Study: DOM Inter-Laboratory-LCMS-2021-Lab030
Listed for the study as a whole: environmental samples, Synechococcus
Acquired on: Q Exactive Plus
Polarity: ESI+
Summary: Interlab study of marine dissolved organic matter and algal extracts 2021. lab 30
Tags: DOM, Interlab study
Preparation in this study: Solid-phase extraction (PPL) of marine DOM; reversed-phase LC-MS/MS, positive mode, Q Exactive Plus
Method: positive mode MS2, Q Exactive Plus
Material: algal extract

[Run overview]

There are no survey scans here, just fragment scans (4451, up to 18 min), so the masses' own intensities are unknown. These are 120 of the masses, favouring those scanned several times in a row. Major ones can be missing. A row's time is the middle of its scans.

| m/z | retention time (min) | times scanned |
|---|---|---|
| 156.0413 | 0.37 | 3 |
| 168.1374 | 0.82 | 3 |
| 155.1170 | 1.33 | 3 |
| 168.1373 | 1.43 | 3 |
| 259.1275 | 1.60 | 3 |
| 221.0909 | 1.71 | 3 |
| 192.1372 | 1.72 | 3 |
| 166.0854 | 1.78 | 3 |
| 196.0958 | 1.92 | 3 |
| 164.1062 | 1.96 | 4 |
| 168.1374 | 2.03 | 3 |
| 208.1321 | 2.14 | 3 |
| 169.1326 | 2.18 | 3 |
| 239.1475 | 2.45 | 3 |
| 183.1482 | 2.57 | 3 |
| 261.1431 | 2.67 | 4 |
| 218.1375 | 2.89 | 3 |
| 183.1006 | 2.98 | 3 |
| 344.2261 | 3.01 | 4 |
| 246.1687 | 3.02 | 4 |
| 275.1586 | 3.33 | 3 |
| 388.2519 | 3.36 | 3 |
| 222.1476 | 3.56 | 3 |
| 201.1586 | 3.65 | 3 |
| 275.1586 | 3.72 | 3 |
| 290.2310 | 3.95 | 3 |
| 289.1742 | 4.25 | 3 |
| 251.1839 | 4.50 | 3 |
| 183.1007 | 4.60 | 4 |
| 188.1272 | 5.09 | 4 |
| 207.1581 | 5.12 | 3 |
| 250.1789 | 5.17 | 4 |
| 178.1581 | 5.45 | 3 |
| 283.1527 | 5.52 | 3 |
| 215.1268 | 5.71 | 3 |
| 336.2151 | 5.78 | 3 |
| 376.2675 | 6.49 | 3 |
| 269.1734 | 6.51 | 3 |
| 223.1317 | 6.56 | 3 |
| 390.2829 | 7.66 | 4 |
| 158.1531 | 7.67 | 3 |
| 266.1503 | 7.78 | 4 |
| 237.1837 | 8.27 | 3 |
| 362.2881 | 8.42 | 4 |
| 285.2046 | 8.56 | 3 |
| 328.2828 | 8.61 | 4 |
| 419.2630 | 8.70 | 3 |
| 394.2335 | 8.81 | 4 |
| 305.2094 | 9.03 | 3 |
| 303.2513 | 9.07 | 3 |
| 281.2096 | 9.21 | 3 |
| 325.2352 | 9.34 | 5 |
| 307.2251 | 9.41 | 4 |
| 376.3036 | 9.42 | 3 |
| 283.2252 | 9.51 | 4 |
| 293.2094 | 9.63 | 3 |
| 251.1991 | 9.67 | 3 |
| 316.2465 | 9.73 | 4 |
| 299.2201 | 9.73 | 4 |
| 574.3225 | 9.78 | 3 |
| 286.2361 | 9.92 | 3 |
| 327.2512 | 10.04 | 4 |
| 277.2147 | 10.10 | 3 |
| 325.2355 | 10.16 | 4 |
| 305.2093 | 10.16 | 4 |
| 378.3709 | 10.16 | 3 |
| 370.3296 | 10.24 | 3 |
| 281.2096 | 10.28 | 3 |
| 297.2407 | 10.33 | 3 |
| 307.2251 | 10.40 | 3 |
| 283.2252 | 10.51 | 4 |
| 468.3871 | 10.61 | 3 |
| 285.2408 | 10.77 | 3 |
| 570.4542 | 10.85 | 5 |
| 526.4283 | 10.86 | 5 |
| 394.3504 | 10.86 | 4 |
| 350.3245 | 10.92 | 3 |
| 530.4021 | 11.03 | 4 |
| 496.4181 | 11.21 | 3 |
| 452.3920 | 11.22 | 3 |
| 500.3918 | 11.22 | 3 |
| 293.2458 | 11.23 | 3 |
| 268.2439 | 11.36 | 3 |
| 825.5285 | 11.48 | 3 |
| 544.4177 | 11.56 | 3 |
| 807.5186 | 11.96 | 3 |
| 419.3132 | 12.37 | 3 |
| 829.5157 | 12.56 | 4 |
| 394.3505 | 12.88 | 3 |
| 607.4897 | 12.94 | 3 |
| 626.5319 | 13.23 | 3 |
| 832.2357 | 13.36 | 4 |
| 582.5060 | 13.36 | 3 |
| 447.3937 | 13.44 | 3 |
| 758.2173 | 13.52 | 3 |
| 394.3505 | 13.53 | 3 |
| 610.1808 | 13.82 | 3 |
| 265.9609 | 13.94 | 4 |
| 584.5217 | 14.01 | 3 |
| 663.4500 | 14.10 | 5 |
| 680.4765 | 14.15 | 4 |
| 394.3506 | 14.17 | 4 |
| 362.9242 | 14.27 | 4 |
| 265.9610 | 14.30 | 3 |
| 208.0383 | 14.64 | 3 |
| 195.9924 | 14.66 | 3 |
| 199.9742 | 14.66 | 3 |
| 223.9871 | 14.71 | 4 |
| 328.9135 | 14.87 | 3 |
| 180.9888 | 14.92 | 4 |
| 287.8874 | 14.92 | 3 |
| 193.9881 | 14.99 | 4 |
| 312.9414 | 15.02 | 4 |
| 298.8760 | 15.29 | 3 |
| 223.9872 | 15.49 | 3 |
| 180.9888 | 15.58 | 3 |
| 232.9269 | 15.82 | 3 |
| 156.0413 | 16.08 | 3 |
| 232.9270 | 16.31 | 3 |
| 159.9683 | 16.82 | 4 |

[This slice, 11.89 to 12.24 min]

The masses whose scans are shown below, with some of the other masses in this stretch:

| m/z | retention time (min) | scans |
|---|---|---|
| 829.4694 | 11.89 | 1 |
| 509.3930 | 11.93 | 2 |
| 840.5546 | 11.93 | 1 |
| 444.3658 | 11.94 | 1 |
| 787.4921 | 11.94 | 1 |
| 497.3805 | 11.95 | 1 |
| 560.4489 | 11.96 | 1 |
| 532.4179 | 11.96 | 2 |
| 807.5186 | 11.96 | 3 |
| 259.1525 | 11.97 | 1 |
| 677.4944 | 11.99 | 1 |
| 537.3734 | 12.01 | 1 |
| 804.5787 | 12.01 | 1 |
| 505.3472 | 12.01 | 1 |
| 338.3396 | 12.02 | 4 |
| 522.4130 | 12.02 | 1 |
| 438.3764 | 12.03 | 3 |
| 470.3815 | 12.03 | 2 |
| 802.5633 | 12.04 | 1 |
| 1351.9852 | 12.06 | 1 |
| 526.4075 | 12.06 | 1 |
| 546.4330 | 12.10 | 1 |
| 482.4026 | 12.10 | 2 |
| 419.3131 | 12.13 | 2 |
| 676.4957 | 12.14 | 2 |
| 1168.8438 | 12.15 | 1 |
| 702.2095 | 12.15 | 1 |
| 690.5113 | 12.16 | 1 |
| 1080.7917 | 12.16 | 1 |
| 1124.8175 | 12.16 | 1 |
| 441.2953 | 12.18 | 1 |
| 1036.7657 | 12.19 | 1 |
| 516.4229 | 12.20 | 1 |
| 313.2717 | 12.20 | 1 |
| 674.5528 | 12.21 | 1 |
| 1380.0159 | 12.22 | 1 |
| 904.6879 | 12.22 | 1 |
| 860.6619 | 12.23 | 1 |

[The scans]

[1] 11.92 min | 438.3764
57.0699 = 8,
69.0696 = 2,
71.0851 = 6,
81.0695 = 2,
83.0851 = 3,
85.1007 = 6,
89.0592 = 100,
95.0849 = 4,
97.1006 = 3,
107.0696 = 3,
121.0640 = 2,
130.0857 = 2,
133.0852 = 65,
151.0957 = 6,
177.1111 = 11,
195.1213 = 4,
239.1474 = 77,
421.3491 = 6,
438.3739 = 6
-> Likely formula C23H48O6 ([M+NH4]+, ion C23H52NO6+). (p = 0.95). Class: Organooxygen compounds.
Assigned peaks:
- 57.0699: C4H9+
- 71.0851: C5H11+
- 85.1007: C6H13+
- 151.0957: C6H15O4+
- 195.1213: C8H19O5+
- 239.1474: C10H23O6+
- 421.3491: C23H49O6+ loss of NH3
- 438.3739: precursor
Candidates for C23H48O6 [M+NH4]+, with the chance of each:
- 2-[2-[2-[2-(2-tridecoxyethoxy)ethoxy]ethoxy]ethoxy]ethanol, CCCCCCCCCCCCCOCCOCCOCCOCCOCCO: 0.22
- CCCCCCCCCCCC(C)OCCOCCOCCOCCOCCO (in silico): 0.05
- not listed: 0.73

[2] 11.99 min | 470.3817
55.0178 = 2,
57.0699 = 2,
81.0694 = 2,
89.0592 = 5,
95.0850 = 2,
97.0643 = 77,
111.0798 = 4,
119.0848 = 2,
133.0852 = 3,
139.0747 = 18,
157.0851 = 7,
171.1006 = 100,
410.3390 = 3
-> The ion is C27H52NO5+. (p = 0.98).
Assigned peaks:
- 97.0643: C6H9O+
- 139.0747: C8H11O2+
- 157.0851: C8H13O3+
- 171.1006: C9H15O3+

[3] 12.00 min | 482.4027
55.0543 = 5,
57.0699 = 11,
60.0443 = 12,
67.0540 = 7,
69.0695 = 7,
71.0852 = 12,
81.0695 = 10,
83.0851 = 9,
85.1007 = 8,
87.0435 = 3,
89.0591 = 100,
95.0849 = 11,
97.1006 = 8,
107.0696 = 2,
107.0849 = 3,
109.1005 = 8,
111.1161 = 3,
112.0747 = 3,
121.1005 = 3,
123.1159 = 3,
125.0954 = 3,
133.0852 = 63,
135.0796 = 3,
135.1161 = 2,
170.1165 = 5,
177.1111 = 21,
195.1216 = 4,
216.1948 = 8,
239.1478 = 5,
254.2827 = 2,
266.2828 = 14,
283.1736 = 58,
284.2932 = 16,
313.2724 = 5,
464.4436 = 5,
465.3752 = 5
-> Likely formula C25H52O7 ([M+NH4]+, ion C25H56NO7+). (p = 0.82).
Assigned peaks:
- 55.0543: C4H7+
- 57.0699: C4H9+
- 67.0540: C5H7+
- 69.0695: C5H9+
- 71.0852: C5H11+
- 81.0695: C6H9+
- 83.0851: C6H11+
- 85.1007: C6H13+
- 95.0849: C7H11+
- 97.1006: C7H13+
- 109.1005: C8H13+
- 170.1165: C9H16NO2+
- 195.1216: C8H19O5+
- 216.1948: C12H26NO2+
- 239.1478: C10H23O6+
- 283.1736: C12H27O7+
- 465.3752: C25H53O7+ loss of NH3
Candidates for C25H52O7 [M+NH4]+, with the chance of each:
- CCCCCCCCCCCCCOCCOCCOCCOCCOCCOCCO: 0.13
- CCCCCCCCCCCC(C)OCCOCCOCCOCCOCCOCCO (in silico): 0.07
- not listed: 0.80

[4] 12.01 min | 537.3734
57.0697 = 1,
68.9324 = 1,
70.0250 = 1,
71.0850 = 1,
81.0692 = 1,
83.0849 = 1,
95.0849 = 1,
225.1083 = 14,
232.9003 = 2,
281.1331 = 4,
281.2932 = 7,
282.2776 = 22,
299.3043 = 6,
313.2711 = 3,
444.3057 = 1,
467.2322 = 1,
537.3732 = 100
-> Best ion formula, uncertain: C29H54NaO7+.

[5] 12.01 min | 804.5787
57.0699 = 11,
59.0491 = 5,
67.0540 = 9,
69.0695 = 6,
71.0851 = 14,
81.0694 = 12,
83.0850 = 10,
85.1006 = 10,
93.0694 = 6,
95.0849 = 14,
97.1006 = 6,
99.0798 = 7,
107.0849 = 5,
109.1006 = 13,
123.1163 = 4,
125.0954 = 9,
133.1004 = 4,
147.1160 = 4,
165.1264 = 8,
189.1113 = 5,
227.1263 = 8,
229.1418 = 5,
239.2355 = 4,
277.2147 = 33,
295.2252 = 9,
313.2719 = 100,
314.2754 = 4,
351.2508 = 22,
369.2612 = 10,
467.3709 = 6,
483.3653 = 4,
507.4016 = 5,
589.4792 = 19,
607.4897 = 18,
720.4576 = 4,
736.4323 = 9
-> Small ions: 165.1264 C11H17O+, 125.0954 C8H13O+, 109.1006 C8H13+, 107.0849 C8H11+, 99.0798 C6H11O+, 97.1006 C7H13+, 95.0849 C7H11+, 93.0694 C7H9+, 85.1006 C6H13+, 83.0850 C6H11+, 81.0694 C6H9+, 71.0851 C5H11+, 69.0695 C5H9+, 67.0540 C5H7+, 57.0699 C4H9+. Formula: undetermined. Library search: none.

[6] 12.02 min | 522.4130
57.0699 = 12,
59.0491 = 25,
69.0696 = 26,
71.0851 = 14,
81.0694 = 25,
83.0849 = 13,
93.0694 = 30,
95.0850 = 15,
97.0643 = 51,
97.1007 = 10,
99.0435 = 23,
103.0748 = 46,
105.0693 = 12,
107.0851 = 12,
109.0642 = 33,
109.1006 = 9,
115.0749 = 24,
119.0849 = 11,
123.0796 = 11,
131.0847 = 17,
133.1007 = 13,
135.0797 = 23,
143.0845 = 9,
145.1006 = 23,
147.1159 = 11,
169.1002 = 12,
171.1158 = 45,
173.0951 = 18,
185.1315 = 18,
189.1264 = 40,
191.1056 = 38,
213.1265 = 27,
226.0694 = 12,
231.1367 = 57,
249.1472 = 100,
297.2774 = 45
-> Level 4: C31H56NO5+.
Assigned peaks:
- 57.0699: C4H9+
- 59.0491: C3H7O+
- 69.0696: C5H9+
- 71.0851: C5H11+
- 81.0694: C6H9+
- 83.0849: C6H11+
- 93.0694: C7H9+
- 95.0850: C7H11+
- 97.0643: C6H9O+
- 97.1007: C7H13+
- 99.0435: C5H7O2+
- 103.0748: C5H11O2+
- 105.0693: C8H9+
- 107.0851: C8H11+
- 109.0642: C7H9O+
- 109.1006: C8H13+
- 115.0749: C6H11O2+
- 119.0849: C9H11+
- 123.0796: C8H11O+
- 131.0847: C10H11+
- 133.1007: C10H13+
- 135.0797: C9H11O+
- 143.0845: C11H11+
- 145.1006: C11H13+
- 147.1159: C11H15+
- 169.1002: C13H13+
- 171.1158: C13H15+
- 173.0951: C12H13O+
- 185.1315: C14H17+
- 189.1264: C13H17O+
- 191.1056: C12H15O2+
- 213.1265: C15H17O+
- 226.0694: C10H12NO5+
- 231.1367: C15H19O2+
- 249.1472: C15H21O3+
- 297.2774: C19H37O2+

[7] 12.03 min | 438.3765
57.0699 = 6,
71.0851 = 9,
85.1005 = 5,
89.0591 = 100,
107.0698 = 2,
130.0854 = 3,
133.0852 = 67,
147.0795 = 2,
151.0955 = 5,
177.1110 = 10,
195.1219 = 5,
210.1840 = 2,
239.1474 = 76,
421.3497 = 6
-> Likely formula C23H48O6 ([M+NH4]+, ion C23H52NO6+). (p = 0.96).
Assigned peaks:
- 57.0699: C4H9+
- 71.0851: C5H11+
- 85.1005: C6H13+
- 151.0955: C6H15O4+
- 195.1219: C8H19O5+
- 239.1474: C10H23O6+
- 421.3497: C23H49O6+ loss of NH3
Candidates for C23H48O6 [M+NH4]+, with the chance of each:
- 2-[2-[2-[2-(2-tridecoxyethoxy)ethoxy]ethoxy]ethoxy]ethanol, CCCCCCCCCCCCCOCCOCCOCCOCCOCCO: 0.22
- CCCCCCCCCCCC(C)OCCOCCOCCOCCOCCO (in silico): 0.05
- not listed: 0.73

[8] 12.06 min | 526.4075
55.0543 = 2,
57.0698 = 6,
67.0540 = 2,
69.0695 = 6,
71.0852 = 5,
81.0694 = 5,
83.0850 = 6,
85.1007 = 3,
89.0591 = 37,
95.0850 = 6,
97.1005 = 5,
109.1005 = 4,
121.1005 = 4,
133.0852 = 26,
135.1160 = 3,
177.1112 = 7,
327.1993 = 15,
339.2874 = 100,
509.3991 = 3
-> Candidate ion formulas, none certain: C30H56NO6+ 0.85. Under C30H56NO6+: peaks explained: 339.2874 C21H39O3+, 109.1005 C8H13+, 97.1005 C7H13+, 95.0850 C7H11+, 83.0850 C6H11+, 81.0694 C6H9+, 71.0852 C5H11+, 69.0695 C5H9+, 57.0698 C4H9+. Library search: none.

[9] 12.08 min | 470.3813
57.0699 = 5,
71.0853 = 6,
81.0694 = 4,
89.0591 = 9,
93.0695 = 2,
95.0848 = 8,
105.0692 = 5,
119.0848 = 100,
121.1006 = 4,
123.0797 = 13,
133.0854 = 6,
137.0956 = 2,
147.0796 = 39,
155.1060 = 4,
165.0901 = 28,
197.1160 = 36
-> The ion is C27H52NO5+. (p = 1.00).
Assigned peaks:
- 57.0699: C4H9+
- 71.0853: C5H11+
- 81.0694: C6H9+
- 95.0848: C7H11+
- 105.0692: C8H9+
- 119.0848: C9H11+
- 121.1006: C9H13+
- 123.0797: C8H11O+
- 147.0796: C10H11O+
- 155.1060: C9H15O2+
- 165.0901: C10H13O2+
- 197.1160: C11H17O3+

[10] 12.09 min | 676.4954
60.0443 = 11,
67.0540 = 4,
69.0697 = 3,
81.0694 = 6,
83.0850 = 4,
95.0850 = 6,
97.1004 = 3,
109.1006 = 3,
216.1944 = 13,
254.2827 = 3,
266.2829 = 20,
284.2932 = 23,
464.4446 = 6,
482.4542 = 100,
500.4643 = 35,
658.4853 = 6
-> Likely formula C36H69NO10 ([M+H]+, ion C36H70NO10+). (p = 0.96).
Assigned peaks:
- 60.0443: C2H6NO+
- 67.0540: C5H7+
- 81.0694: C6H9+
- 95.0850: C7H11+
- 216.1944: C12H26NO2+
- 266.2829: C18H36N+
- 284.2932: C18H38NO+
- 464.4446: C30H58NO2+
- 482.4542: C30H60NO3+
- 500.4643: C30H62NO4+
- 658.4853: C36H68NO9+ loss of H2O
Candidates for C36H69NO10 [M+H]+, with the chance of each:
- CCCCCCCCCCCCCCCC(O)C(COC1OC(C(=O)O)C(O)C(O)C1O)NC(=O)C(O)CCCCCCCCCC (in silico): 0.19
- not listed: 0.81

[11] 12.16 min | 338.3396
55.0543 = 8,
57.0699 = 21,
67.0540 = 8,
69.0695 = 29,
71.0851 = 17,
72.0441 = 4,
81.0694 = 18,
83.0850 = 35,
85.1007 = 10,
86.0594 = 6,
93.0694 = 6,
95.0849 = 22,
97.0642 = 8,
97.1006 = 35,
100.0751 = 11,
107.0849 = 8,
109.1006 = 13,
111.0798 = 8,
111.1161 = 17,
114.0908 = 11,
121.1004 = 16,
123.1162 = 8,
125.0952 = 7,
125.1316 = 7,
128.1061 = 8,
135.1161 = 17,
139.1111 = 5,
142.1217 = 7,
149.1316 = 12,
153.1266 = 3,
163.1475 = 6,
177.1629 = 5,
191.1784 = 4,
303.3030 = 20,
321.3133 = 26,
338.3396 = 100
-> [M+H]+ of FA 22:1 amide, C22H43NO; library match, given at the level the spectrum supports.
Assigned peaks:
- 55.0543: C4H7+
- 57.0699: C4H9+
- 67.0540: C5H7+
- 69.0695: C5H9+
- 71.0851: C5H11+
- 81.0694: C6H9+
- 83.0850: C6H11+
- 85.1007: C6H13+
- 86.0594: C4H8NO+
- 93.0694: C7H9+
- 95.0849: C7H11+
- 97.0642: C6H9O+
- 97.1006: C7H13+
- 100.0751: C5H10NO+
- 107.0849: C8H11+
- 109.1006: C8H13+
- 111.0798: C7H11O+
- 111.1161: C8H15+
- 114.0908: C6H12NO+
- 121.1004: C9H13+
- 123.1162: C9H15+
- 125.0952: C8H13O+
- 125.1316: C9H17+
- 128.1061: C7H14NO+
- 135.1161: C10H15+
- 139.1111: C9H15O+
- 142.1217: C8H16NO+
- 149.1316: C11H17+
- 163.1475: C12H19+
- 177.1629: C13H21+
- 303.3030: C22H39+ loss of H2O + NH3
- 321.3133: C22H41O+ loss of NH3
- 338.3396: precursor

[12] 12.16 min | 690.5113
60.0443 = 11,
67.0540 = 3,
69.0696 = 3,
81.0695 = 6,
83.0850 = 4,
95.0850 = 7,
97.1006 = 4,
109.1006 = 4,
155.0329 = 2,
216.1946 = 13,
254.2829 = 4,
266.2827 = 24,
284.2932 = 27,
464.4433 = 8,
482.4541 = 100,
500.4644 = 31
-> The ion is C37H72NO10+. (p = 0.97).
Assigned peaks:
- 60.0443: C2H6NO+
- 81.0695: C6H9+
- 95.0850: C7H11+
- 97.1006: C7H13+
- 109.1006: C8H13+
- 216.1946: C12H26NO2+
- 266.2827: C18H36N+
- 284.2932: C18H38NO+
- 464.4433: C30H58NO2+
- 482.4541: C30H60NO3+
- 500.4644: C30H62NO4+

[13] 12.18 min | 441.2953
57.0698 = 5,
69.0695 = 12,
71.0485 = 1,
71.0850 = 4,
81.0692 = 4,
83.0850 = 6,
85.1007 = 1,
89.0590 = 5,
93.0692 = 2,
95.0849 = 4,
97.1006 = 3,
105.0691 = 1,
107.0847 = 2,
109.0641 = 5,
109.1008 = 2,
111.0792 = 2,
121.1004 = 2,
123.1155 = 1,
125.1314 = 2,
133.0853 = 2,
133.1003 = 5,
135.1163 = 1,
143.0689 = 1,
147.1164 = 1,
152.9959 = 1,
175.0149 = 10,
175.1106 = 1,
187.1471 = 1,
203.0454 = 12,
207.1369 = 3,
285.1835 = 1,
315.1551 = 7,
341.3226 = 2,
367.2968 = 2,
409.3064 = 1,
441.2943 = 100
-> Tentatively Diisononyl phthalate, CC(C)CCCCCCOC(=O)c1ccccc1C(=O)OCCCCCCC(C)C or a related isomer (C26H42O4, [M+Na]+). (p = 0.54). Class: Benzene and substituted derivatives. Another ion of the same compound would help confirm this.
Assigned peaks:
- 57.0698: C4H9+
- 69.0695: C5H9+
- 71.0485: C4H7O+
- 71.0850: C5H11+
- 81.0692: C6H9+
- 83.0850: C6H11+
- 85.1007: C6H13+
- 93.0692: C7H9+
- 95.0849: C7H11+
- 97.1006: C7H13+
- 105.0691: C8H9+
- 107.0847: C8H11+
- 109.0641: C7H9O+
- 109.1008: C8H13+
- 111.0792: C7H11O+
- 121.1004: C9H13+
- 123.1155: C9H15+
- 125.1314: C9H17+
- 133.1003: C10H13+
- 135.1163: C10H15+
- 143.0689: C7H11O3+
- 147.1164: C11H15+
- 175.1106: C12H15O+
- 187.1471: C14H19+
- 207.1369: C13H19O2+
- 285.1835: C19H25O2+
- 315.1551: C17H24NaO4+
- 367.2968: C26H39O+
- 441.2943: precursor

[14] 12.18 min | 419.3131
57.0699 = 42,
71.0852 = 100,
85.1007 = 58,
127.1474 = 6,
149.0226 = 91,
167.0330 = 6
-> Elutes with scan 13, and the two masses fit one molecule, C26H42O4, as [M+Na]+ there and [M+H]+ here. So this ion is probably C26H43O4+.
Assigned peaks:
- 57.0699: C4H9+
- 71.0852: C5H11+
- 85.1007: C6H13+
- 127.1474: C9H19+
- 149.0226: C8H5O3+
- 167.0330: C8H7O4+

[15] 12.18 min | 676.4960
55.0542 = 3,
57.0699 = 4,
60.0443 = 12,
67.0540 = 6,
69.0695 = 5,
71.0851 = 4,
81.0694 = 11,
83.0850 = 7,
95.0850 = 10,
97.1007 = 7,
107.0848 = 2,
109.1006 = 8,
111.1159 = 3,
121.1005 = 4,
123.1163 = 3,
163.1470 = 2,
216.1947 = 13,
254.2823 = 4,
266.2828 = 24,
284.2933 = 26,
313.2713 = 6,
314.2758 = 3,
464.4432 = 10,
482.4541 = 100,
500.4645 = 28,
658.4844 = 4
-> Likely formula C36H69NO10 ([M+H]+, ion C36H70NO10+). (p = 0.96).
Assigned peaks:
- 60.0443: C2H6NO+
- 67.0540: C5H7+
- 69.0695: C5H9+
- 81.0694: C6H9+
- 83.0850: C6H11+
- 95.0850: C7H11+
- 97.1007: C7H13+
- 109.1006: C8H13+
- 216.1947: C12H26NO2+
- 266.2828: C18H36N+
- 284.2933: C18H38NO+
- 313.2713: C19H37O3+
- 464.4432: C30H58NO2+
- 482.4541: C30H60NO3+
- 500.4645: C30H62NO4+
Candidates for C36H69NO10 [M+H]+, with the chance of each:
- CCCCCCCCCCCCCCCC(O)C(COC1OC(C(=O)O)C(O)C(O)C1O)NC(=O)C(O)CCCCCCCCCC (in silico): 0.19
- not listed: 0.81

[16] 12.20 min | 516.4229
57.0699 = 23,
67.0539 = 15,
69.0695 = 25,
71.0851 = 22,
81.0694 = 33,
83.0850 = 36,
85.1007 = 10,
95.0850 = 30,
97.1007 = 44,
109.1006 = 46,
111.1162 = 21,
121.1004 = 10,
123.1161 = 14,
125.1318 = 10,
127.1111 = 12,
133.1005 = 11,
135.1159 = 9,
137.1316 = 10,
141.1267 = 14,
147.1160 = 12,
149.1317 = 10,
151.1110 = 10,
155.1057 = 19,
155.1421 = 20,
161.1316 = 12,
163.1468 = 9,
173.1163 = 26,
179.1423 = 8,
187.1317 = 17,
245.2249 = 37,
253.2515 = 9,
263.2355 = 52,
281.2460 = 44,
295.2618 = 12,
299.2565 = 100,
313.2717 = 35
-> Likely formula C29H54O6 ([M+NH4]+, ion C29H58NO6+). (p = 0.97).
Assigned peaks:
- 57.0699: C4H9+
- 67.0539: C5H7+
- 69.0695: C5H9+
- 71.0851: C5H11+
- 81.0694: C6H9+
- 83.0850: C6H11+
- 85.1007: C6H13+
- 95.0850: C7H11+
- 97.1007: C7H13+
- 109.1006: C8H13+
- 111.1162: C8H15+
- 121.1004: C9H13+
- 123.1161: C9H15+
- 125.1318: C9H17+
- 127.1111: C8H15O+
- 133.1005: C10H13+
- 135.1159: C10H15+
- 137.1316: C10H17+
- 141.1267: C9H17O+
- 147.1160: C11H15+
- 149.1317: C11H17+
- 151.1110: C10H15O+
- 155.1057: C9H15O2+
- 155.1421: C10H19O+
- 161.1316: C12H17+
- 163.1468: C12H19+
- 173.1163: C9H17O3+
- 179.1423: C12H19O+
- 187.1317: C10H19O3+
- 245.2249: C18H29+
- 253.2515: C17H33O+
- 263.2355: C18H31O+
- 281.2460: C18H33O2+
- 295.2618: C19H35O2+
- 299.2565: C18H35O3+
- 313.2717: C19H37O3+

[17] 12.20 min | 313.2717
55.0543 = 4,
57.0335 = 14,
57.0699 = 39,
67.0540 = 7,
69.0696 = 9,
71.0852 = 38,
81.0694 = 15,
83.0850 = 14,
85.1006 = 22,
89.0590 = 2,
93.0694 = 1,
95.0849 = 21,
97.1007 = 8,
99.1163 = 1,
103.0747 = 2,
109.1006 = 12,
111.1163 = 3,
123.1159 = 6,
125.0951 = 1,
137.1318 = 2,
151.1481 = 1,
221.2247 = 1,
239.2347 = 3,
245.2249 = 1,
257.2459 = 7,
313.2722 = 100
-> The ion is C19H37O3+. (p = 1.00). Class: Glycerolipids. May be an in-source fragment.
Assigned peaks:
- 55.0543: C4H7+
- 57.0335: C3H5O+
- 57.0699: C4H9+
- 67.0540: C5H7+
- 69.0696: C5H9+
- 71.0852: C5H11+
- 81.0694: C6H9+
- 83.0850: C6H11+
- 85.1006: C6H13+
- 95.0849: C7H11+
- 97.1007: C7H13+
- 103.0747: C5H11O2+
- 109.1006: C8H13+
- 111.1163: C8H15+
- 123.1159: C9H15+
- 137.1318: C10H17+
- 239.2347: C16H31O+ loss of C3H6O2
- 257.2459: C16H33O2+ loss of C3H4O
- 313.2722: precursor

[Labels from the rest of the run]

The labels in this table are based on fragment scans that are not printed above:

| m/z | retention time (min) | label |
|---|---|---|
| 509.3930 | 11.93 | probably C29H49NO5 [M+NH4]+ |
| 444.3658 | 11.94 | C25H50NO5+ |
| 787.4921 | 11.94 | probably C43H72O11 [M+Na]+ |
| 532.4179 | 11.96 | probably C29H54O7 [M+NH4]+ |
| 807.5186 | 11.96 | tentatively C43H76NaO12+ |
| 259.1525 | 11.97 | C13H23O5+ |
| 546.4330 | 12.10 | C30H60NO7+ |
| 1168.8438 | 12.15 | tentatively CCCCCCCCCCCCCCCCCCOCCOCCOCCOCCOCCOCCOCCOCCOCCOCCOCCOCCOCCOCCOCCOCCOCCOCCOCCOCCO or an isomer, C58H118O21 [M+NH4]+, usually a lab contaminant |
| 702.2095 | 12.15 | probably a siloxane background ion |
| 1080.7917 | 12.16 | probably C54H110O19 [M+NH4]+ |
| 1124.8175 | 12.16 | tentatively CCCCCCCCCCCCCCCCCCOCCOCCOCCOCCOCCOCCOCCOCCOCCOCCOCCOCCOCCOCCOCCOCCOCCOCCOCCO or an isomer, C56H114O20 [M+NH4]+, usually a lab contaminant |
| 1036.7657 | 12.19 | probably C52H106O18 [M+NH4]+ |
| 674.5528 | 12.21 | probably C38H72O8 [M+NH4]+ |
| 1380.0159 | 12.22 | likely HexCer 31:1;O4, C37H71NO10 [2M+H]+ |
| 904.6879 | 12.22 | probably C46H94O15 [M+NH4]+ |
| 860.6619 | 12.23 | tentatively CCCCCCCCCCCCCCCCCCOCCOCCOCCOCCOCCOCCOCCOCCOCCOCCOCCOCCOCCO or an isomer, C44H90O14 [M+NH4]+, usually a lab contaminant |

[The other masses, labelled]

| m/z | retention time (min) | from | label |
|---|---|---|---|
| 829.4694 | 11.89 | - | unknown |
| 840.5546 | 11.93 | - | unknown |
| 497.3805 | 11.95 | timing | probably [M+H-H2O]+ of the molecule that gives 532.4179 (C29H54O7) |
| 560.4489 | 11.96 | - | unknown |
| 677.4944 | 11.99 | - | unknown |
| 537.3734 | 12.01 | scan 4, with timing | probably [M+Na]+ of the molecule that gives 532.4179 (C29H54O7) |
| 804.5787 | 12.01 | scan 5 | unknown |
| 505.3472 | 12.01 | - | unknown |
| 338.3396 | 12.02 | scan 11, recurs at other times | putatively FA 22:1 amide, C22H43NO [M+H]+, usually a lab contaminant (perhaps background, or a peak's tail) |
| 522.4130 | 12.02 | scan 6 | C31H56NO5+ |
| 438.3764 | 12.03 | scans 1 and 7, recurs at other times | probably C23H48O6 [M+NH4]+ (perhaps background, or a peak's tail) |
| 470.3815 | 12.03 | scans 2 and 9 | C27H52NO5+ |
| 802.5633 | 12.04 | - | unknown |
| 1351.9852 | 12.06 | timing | probably [2M+H]+ of the molecule that gives 676.4957 (C36H69NO10) |
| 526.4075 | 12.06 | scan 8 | unknown |
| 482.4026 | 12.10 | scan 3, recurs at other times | probably C25H52O7 [M+NH4]+ (perhaps background, or a peak's tail) |
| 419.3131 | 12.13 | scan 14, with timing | probably [M+H]+ of the molecule that gives 441.2953 (tentatively Diisononyl phthalate or an isomer), usually a lab contaminant |
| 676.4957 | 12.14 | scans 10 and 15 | probably C36H69NO10 [M+H]+ |
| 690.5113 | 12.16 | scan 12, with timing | probably [M+H]+ of the molecule that gives 1380.0159 (likely HexCer 31:1;O4) |
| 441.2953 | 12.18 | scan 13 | tentatively Diisononyl phthalate or an isomer, C26H42O4 [M+Na]+, usually a lab contaminant |
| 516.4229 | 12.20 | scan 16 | probably C29H54O6 [M+NH4]+ |
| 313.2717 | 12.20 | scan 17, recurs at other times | C19H37O3+ (perhaps background, or a peak's tail) |

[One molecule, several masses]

- At 11.96 min, 3 masses probably come from one molecule, C29H54O7: 532.4179 [M+NH4]+, 537.3734 [M+Na]+ and 497.3805 [M+H-H2O]+.
- At 12.14 min, 2 masses probably come from one molecule, C36H69NO10: 676.4957 [M+H]+ and 1351.9852 [2M+H]+.
- At 12.18 min, 2 masses probably come from one molecule, tentatively Diisononyl phthalate or an isomer (C26H42O4), usually a lab contaminant: 441.2953 [M+Na]+ and 419.3131 [M+H]+.
- At 12.22 min, 2 masses probably come from one molecule, likely HexCer 31:1;O4 (C37H71NO10): 1380.0159 [2M+H]+ and 690.5113 [M+H]+.